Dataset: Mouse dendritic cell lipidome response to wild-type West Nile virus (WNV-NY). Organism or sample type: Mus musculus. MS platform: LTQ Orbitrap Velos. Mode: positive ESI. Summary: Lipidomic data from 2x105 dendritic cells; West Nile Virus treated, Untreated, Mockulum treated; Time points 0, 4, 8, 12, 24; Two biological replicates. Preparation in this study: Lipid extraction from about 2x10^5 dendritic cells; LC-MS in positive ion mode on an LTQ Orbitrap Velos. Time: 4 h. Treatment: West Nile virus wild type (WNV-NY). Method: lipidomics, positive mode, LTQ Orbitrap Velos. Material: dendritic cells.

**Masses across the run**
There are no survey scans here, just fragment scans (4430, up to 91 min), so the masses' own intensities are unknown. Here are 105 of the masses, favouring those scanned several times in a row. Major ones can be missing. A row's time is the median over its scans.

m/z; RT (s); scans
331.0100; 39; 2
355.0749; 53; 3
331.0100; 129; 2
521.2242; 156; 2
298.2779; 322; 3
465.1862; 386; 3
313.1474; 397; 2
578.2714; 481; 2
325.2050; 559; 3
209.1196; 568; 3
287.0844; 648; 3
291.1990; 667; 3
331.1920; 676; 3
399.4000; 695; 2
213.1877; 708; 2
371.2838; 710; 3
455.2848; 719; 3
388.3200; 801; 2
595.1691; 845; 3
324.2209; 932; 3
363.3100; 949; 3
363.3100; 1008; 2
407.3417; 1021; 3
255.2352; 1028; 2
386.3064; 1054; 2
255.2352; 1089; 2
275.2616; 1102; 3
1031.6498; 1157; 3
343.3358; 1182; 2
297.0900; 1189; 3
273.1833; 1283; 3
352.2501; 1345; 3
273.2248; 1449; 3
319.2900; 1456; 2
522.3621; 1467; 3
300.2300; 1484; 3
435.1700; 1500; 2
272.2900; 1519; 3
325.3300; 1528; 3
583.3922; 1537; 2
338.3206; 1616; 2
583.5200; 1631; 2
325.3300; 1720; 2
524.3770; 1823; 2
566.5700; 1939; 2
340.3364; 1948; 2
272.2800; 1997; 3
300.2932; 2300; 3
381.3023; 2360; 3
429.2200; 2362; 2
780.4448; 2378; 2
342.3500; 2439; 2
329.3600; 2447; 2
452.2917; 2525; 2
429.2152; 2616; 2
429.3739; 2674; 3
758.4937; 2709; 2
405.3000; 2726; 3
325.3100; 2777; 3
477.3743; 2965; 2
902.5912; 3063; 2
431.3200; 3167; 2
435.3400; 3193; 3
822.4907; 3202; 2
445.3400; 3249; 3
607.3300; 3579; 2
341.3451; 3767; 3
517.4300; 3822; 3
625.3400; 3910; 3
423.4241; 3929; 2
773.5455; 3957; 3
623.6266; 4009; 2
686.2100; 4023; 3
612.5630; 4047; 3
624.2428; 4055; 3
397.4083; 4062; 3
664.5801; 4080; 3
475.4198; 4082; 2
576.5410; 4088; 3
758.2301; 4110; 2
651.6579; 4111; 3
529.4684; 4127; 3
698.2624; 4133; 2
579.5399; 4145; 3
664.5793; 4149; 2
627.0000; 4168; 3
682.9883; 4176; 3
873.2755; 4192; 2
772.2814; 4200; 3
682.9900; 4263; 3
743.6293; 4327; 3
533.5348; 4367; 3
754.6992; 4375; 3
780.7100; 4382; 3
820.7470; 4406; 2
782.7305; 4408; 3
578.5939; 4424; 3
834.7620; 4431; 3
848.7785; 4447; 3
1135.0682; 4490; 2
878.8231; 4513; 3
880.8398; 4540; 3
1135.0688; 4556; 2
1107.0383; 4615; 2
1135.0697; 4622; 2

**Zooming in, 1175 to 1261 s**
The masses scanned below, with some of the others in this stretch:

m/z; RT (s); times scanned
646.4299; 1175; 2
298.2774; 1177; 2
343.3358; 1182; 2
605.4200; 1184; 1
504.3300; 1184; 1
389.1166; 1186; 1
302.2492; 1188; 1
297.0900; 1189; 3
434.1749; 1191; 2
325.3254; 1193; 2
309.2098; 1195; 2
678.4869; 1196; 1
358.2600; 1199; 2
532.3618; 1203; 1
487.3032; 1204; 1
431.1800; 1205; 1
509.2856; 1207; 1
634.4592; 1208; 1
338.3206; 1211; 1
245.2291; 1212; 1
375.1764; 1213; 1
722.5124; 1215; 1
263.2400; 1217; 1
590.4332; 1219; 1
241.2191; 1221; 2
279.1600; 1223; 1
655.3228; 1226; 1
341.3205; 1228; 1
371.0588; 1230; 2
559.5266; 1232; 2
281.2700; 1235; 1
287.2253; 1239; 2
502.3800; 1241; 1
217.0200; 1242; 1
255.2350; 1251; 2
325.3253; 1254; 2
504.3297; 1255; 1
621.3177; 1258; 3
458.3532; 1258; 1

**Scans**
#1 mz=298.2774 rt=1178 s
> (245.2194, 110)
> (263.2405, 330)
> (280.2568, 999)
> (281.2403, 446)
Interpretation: Best ion formula, uncertain: C18H36NO2+. Much of the strong signal is not assigned to this ion.

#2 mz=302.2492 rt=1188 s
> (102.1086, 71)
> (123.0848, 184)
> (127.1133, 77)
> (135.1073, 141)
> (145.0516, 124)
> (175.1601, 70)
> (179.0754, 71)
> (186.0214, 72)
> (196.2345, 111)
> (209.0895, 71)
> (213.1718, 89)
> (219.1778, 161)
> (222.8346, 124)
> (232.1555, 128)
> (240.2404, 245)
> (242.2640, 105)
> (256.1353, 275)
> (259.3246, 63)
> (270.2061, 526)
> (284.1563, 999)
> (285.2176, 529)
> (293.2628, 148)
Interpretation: Best ion formula, uncertain: C18H33NNaO+. Another ion of the same compound would help confirm this. Much of the strong signal is not assigned to this ion.

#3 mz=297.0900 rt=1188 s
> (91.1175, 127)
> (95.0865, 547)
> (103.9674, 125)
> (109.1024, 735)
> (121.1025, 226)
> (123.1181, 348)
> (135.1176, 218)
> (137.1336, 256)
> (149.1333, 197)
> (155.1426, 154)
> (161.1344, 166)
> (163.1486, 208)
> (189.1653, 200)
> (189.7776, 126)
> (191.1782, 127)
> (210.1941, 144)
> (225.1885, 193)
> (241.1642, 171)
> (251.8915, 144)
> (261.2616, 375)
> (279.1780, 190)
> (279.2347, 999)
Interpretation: By mass alone: 161.1344 C12H17+, 149.1333 C11H17+, 137.1336 C10H17+, 135.1176 C10H15+, 123.1181 C9H15+, 121.1025 C9H13+, 109.1024 C8H13+, 95.0865 C7H11+.

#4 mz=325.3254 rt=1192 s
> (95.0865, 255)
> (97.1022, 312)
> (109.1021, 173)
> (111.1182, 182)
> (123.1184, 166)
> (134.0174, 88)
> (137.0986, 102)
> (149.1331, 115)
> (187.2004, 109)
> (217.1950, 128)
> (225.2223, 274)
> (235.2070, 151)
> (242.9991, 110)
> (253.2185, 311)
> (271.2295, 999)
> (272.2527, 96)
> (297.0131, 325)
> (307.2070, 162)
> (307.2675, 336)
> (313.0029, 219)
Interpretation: By mass alone: 123.1184 C9H15+, 111.1182 C8H15+, 109.1021 C8H13+, 97.1022 C7H13+, 95.0865 C7H11+.

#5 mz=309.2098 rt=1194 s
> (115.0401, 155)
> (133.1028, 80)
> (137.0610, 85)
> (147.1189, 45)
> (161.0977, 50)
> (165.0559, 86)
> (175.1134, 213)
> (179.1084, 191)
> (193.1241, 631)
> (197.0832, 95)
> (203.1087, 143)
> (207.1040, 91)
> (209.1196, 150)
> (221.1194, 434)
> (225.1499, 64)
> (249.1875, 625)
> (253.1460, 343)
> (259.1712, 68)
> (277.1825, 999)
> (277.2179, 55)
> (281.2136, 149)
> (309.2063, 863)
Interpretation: Precursor loses CH4O to 277.1825, C4H8 to 253.1460, C2H4O2 to 249.1875. Formula candidates: C18H29O4+, score 0.66. If C18H29O4+: fragment formulas: 281.2136 C17H29O3+, 277.1825 C17H25O3+, 259.1712 C17H23O2+, 253.1460 C14H21O4+, 249.1875 C16H25O2+, 225.1499 C13H21O3+, 221.1194 C13H17O3+, 209.1196 C12H17O3+, 207.1040 C12H15O3+, 197.0832 C10H13O4+, 193.1241 C12H17O2+, 179.1084 C11H15O2+, 175.1134 C12H15O+, 165.0559 C9H9O3+, 161.0977 C11H13O+, 147.1189 C11H15+, 137.0610 C8H9O2+, 133.1028 C10H13+, 115.0401 C5H7O3+.

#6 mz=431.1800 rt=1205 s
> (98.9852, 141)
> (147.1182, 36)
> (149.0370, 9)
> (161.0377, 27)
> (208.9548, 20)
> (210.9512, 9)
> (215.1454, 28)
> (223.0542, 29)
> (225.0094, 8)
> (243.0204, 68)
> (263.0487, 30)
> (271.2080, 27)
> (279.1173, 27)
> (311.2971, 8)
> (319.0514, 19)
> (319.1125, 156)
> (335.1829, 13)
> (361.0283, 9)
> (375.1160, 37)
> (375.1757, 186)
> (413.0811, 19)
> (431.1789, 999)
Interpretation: Precursor loses C4H8 to 375.1160. By mass alone: 147.1182 C11H15+.

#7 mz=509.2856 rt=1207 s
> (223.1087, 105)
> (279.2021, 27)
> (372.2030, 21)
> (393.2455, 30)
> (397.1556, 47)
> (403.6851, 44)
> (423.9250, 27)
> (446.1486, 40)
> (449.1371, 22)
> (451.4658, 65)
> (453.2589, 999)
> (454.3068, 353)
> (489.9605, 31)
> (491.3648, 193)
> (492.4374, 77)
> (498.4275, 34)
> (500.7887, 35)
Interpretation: Ion C29H43NaO4P+, likely [M+Na]+ of C29H43O4P; structure open. Another ion of the same compound would help confirm this. (p = 0.79)

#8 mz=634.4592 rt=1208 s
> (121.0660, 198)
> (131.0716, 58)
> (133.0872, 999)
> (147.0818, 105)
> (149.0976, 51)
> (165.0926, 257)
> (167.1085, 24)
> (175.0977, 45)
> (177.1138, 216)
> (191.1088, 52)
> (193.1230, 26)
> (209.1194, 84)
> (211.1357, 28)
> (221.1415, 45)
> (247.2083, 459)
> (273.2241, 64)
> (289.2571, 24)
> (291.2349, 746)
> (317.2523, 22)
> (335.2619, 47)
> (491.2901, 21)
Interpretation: [M+NH4]+ of C33H60O10: Nonoxynol-9, CCCCCCCCCc1ccc(OCCOCCOCCOCCOCCOCCOCCOCCOCCO)cc1, or an isomer much like it. (p = 1.00). Class: Phenol ethers.
Peak assignments:
- m/z 335.2619 C21H35O3+
- m/z 291.2349 C19H31O2+
- m/z 273.2241 C19H29O+
- m/z 247.2083 C17H27O+
- m/z 221.1415 C10H21O5+
- m/z 209.1194 C12H17O3+
- m/z 191.1088 C12H15O2+
- m/z 177.1138 C8H17O4+
- m/z 175.0977 C8H15O4+
- m/z 165.0926 C10H13O2+
- m/z 149.0976 C10H13O+
- m/z 147.0818 C10H11O+
- m/z 133.0872 C6H13O3+
- m/z 131.0716 C6H11O3+
- m/z 121.0660 C8H9O+
Chance of each structure for C33H60O10 [M+NH4]+:
- Nonoxynol-9, CCCCCCCCCc1ccc(OCCOCCOCCOCCOCCOCCOCCOCCOCCO)cc1 0.33
- CCC(C)CC(C)(CC)c1ccc(OCCOCCOCCOCCOCCOCCOCCOCCOCCO)cc1 0.06
- CCC(C)CCC(CC)c1ccc(OCCOCCOCCOCCOCCOCCOCCOCCOCCO)cc1 0.05
- CCCCCCC(C)(C)c1ccc(OCCOCCOCCOCCOCCOCCOCCOCCOCCO)cc1 0.04
- something else 0.52

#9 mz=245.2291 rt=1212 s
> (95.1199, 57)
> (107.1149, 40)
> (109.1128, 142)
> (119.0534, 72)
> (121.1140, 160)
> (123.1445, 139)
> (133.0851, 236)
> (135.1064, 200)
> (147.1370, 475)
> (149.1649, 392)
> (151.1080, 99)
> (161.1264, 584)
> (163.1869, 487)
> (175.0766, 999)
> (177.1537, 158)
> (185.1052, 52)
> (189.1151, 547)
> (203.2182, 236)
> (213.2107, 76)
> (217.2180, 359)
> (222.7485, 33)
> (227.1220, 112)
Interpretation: Best ion formula, uncertain: C18H29+. A better scan would help confirm this. Much of the strong signal is not assigned to this ion.

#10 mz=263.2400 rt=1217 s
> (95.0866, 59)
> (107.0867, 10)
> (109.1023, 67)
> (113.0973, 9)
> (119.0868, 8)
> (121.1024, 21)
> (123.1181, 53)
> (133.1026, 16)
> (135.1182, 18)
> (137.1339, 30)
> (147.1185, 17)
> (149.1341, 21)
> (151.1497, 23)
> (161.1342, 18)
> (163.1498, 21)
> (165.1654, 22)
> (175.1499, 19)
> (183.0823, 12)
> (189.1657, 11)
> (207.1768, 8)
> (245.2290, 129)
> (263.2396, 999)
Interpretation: Likely the lipid FA 18:2 (C18H32O2, [M+H-H2O]+). (p = 0.71).
Peak assignments:
- m/z 263.2396 C18H31O+ (precursor)
- m/z 245.2290 C18H29+ loss of H2O
- m/z 207.1768 C14H23O+ loss of C4H8
- m/z 189.1657 C14H21+ loss of C4H10O
- m/z 175.1499 C13H19+ loss of C5H12O
- m/z 165.1654 C12H21+ loss of C6H10O
- m/z 163.1498 C12H19+
- m/z 161.1342 C12H17+
- m/z 151.1497 C11H19+
- m/z 149.1341 C11H17+
- m/z 147.1185 C11H15+
- m/z 137.1339 C10H17+
- m/z 135.1182 C10H15+
- m/z 133.1026 C10H13+
- m/z 123.1181 C9H15+
- m/z 121.1024 C9H13+
- m/z 119.0868 C9H11+
- m/z 113.0973 C7H13O+
- m/z 109.1023 C8H13+
- m/z 107.0867 C8H11+
- m/z 95.0866 C7H11+

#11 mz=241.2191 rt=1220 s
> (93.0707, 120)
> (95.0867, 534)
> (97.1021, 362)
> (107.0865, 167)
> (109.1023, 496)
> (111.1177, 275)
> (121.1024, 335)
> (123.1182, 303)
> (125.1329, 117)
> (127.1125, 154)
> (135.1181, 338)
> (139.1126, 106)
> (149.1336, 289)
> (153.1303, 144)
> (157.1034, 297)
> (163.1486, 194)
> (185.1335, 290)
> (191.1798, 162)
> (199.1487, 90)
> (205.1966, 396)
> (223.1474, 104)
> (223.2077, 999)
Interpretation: Precursor loses H2O to 223.2077. Formula candidates: C15H29O2+, score 0.90. If C15H29O2+: assigned product ions: 223.2077 C15H27O+, 205.1966 C15H25+, 139.1126 C9H15O+, 127.1125 C8H15O+, 125.1329 C9H17+, 123.1182 C9H15+, 121.1024 C9H13+, 111.1177 C8H15+, 109.1023 C8H13+, 107.0865 C8H11+, 97.1021 C7H13+, 95.0867 C7H11+, 93.0707 C7H9+.

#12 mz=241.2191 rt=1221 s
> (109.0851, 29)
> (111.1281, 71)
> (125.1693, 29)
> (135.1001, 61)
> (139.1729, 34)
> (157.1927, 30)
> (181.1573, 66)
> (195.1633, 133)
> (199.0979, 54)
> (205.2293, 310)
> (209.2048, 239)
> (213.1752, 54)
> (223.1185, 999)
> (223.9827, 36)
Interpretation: Best ion formula, uncertain: C15H29O2+. A better scan would help confirm this. Much of the strong signal is not assigned to this ion.

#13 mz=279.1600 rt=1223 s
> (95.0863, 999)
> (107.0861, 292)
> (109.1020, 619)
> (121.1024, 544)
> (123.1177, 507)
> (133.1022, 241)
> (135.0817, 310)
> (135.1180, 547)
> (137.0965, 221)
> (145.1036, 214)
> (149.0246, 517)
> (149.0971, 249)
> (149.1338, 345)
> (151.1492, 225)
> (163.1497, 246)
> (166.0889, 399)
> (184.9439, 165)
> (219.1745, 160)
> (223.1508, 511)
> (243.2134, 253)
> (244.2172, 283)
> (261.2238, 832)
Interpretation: By mass alone: 163.1497 C12H19+, 151.1492 C11H19+, 149.1338 C11H17+, 135.1180 C10H15+, 135.0817 C9H11O+, 133.1022 C10H13+, 123.1177 C9H15+, 121.1024 C9H13+, 109.1020 C8H13+, 107.0861 C8H11+, 95.0863 C7H11+.

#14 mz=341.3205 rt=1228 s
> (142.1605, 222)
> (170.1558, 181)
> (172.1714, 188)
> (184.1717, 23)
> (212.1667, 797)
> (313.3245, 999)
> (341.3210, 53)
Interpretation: Ion C20H41N2O2+, likely [M+H]+ of C20H40N2O2; structure open. (p = 0.99).
Peak assignments:
- m/z 341.3210 C20H41N2O2+ (precursor)
- m/z 313.3245 C19H41N2O+ loss of CO
- m/z 212.1667 C12H22NO2+
- m/z 172.1714 C10H22NO+
- m/z 170.1558 C10H20NO+
- m/z 142.1605 C9H20N+

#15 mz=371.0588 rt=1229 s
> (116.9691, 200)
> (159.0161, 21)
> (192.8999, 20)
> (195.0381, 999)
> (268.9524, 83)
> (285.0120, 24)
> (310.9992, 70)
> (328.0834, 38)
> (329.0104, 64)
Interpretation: Reads as metal adduct ion. (p = 0.78)

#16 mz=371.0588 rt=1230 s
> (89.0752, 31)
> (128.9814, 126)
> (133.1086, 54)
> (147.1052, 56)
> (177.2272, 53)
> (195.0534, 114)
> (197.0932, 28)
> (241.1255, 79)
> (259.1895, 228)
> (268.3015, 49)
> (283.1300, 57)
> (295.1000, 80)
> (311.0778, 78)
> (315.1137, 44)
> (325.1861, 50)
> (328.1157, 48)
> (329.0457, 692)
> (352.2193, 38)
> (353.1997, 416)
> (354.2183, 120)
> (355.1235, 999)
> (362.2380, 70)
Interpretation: Reads as metal adduct ion. A better scan would help confirm this. (p = 0.76)

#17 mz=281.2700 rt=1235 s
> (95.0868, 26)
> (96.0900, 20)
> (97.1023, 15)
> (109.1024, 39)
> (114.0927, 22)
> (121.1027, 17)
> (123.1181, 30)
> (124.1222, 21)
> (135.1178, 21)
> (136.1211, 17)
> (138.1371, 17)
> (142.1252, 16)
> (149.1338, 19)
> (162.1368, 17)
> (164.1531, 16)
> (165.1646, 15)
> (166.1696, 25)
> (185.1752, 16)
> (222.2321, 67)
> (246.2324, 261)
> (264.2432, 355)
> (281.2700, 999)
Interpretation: Composition C18H34NO+; not identified further. The selected precursor is its M+1 isotope peak.

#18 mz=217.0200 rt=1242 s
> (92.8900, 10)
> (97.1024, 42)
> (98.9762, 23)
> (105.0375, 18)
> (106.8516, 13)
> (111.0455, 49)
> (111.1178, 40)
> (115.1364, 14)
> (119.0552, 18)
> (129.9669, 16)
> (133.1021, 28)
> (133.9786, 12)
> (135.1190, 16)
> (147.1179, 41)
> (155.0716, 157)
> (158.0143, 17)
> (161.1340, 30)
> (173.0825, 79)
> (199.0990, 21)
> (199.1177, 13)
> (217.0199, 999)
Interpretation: Not annotated.

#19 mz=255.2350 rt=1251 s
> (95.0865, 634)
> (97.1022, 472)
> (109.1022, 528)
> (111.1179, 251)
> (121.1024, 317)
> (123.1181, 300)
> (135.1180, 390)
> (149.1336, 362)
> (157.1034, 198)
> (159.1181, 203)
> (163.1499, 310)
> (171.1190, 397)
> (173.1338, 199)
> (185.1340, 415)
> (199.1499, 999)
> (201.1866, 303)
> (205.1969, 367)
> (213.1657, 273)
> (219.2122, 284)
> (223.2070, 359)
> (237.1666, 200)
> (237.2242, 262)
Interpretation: Best ion formula, uncertain: C16H31O2+. The call may need more than this one scan. (p = 0.63).
Peak assignments:
- m/z 237.2242 C16H29O+ loss of H2O
- m/z 223.2070 C15H27O+ loss of CH4O
- m/z 219.2122 C16H27+ loss of 2 H2O
- m/z 205.1969 C15H25+
- m/z 201.1866 C12H25O2+ loss of C4H6
- m/z 135.1180 C10H15+
- m/z 123.1181 C9H15+
- m/z 121.1024 C9H13+
- m/z 111.1179 C8H15+
- m/z 109.1022 C8H13+
- m/z 97.1022 C7H13+
- m/z 95.0865 C7H11+

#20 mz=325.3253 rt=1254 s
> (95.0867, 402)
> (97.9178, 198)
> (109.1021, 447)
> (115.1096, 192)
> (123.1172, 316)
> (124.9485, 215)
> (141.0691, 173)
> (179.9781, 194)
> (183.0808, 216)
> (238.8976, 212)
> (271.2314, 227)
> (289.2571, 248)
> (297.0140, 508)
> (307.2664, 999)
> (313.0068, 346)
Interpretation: By mass alone: 109.1021 C8H13+, 95.0867 C7H11+.

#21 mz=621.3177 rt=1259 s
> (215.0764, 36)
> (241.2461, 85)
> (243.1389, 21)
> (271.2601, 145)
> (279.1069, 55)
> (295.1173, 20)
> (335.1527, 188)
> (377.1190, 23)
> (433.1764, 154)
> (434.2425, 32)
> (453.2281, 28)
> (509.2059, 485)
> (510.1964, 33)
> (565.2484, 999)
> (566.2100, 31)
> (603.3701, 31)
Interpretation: Composition C33H51O7P2+; not identified further. A better scan would help confirm this.

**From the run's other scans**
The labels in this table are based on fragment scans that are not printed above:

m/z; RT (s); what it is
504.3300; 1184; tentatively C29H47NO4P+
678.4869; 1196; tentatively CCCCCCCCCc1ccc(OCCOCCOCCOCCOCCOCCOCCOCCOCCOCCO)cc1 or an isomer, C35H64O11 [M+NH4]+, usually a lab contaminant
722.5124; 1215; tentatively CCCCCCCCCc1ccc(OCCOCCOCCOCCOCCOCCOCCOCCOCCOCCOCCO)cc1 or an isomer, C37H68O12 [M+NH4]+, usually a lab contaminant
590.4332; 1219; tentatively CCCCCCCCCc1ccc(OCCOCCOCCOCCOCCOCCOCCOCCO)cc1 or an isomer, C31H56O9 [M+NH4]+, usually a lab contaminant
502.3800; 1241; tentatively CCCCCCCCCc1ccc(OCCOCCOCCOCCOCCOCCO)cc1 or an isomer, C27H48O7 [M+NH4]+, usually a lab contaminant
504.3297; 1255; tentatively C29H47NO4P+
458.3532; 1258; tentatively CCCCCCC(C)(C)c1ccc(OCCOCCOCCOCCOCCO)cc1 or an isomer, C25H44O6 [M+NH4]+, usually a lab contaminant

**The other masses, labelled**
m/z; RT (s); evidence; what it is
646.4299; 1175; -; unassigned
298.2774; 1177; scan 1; tentatively C18H36NO2+ (the spectrum may be mixed)
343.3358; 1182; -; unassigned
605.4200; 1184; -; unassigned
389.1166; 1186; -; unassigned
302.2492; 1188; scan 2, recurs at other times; tentatively C18H33NNaO+ (the spectrum may be mixed) (perhaps background, or a peak's tail)
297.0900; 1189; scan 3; unassigned
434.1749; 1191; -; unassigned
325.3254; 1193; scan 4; unassigned
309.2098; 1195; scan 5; unassigned
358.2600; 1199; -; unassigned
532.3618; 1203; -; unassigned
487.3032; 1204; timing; probably [M+H]+ of the molecule that gives 509.2856 (C29H43O4P)
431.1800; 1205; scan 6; unassigned
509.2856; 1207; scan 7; probably C29H43O4P [M+Na]+
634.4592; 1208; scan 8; Nonoxynol-9 or an isomer, C33H60O10 [M+NH4]+, usually a lab contaminant
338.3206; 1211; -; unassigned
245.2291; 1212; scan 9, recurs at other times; tentatively C18H29+ (the spectrum may be mixed) (perhaps background, or a peak's tail)
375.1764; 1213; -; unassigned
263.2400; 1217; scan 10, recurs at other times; likely FA 18:2, C18H32O2 [M+H-H2O]+ (perhaps background, or a peak's tail)
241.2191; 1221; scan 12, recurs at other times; tentatively C15H29O2+ (the spectrum may be mixed) (perhaps background, or a peak's tail)
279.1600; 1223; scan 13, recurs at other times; unassigned (perhaps background, or a peak's tail)
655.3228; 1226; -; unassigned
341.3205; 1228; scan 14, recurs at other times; probably C20H40N2O2 [M+H]+ (perhaps background, or a peak's tail)
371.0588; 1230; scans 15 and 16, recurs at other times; probably a metal adduct ion (perhaps background, or a peak's tail)
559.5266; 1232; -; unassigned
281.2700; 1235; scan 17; perhaps an isotope peak of C18H34NO+
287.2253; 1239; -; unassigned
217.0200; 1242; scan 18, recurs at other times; unassigned (perhaps background, or a peak's tail)
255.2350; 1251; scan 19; tentatively C16H31O2+
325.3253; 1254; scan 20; unassigned
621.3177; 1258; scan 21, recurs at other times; probably C33H51O7P2+ (perhaps background, or a peak's tail)

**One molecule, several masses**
- At 1207 s, 2 masses probably come from one molecule, C29H43O4P: 509.2856 [M+Na]+ and 487.3032 [M+H]+.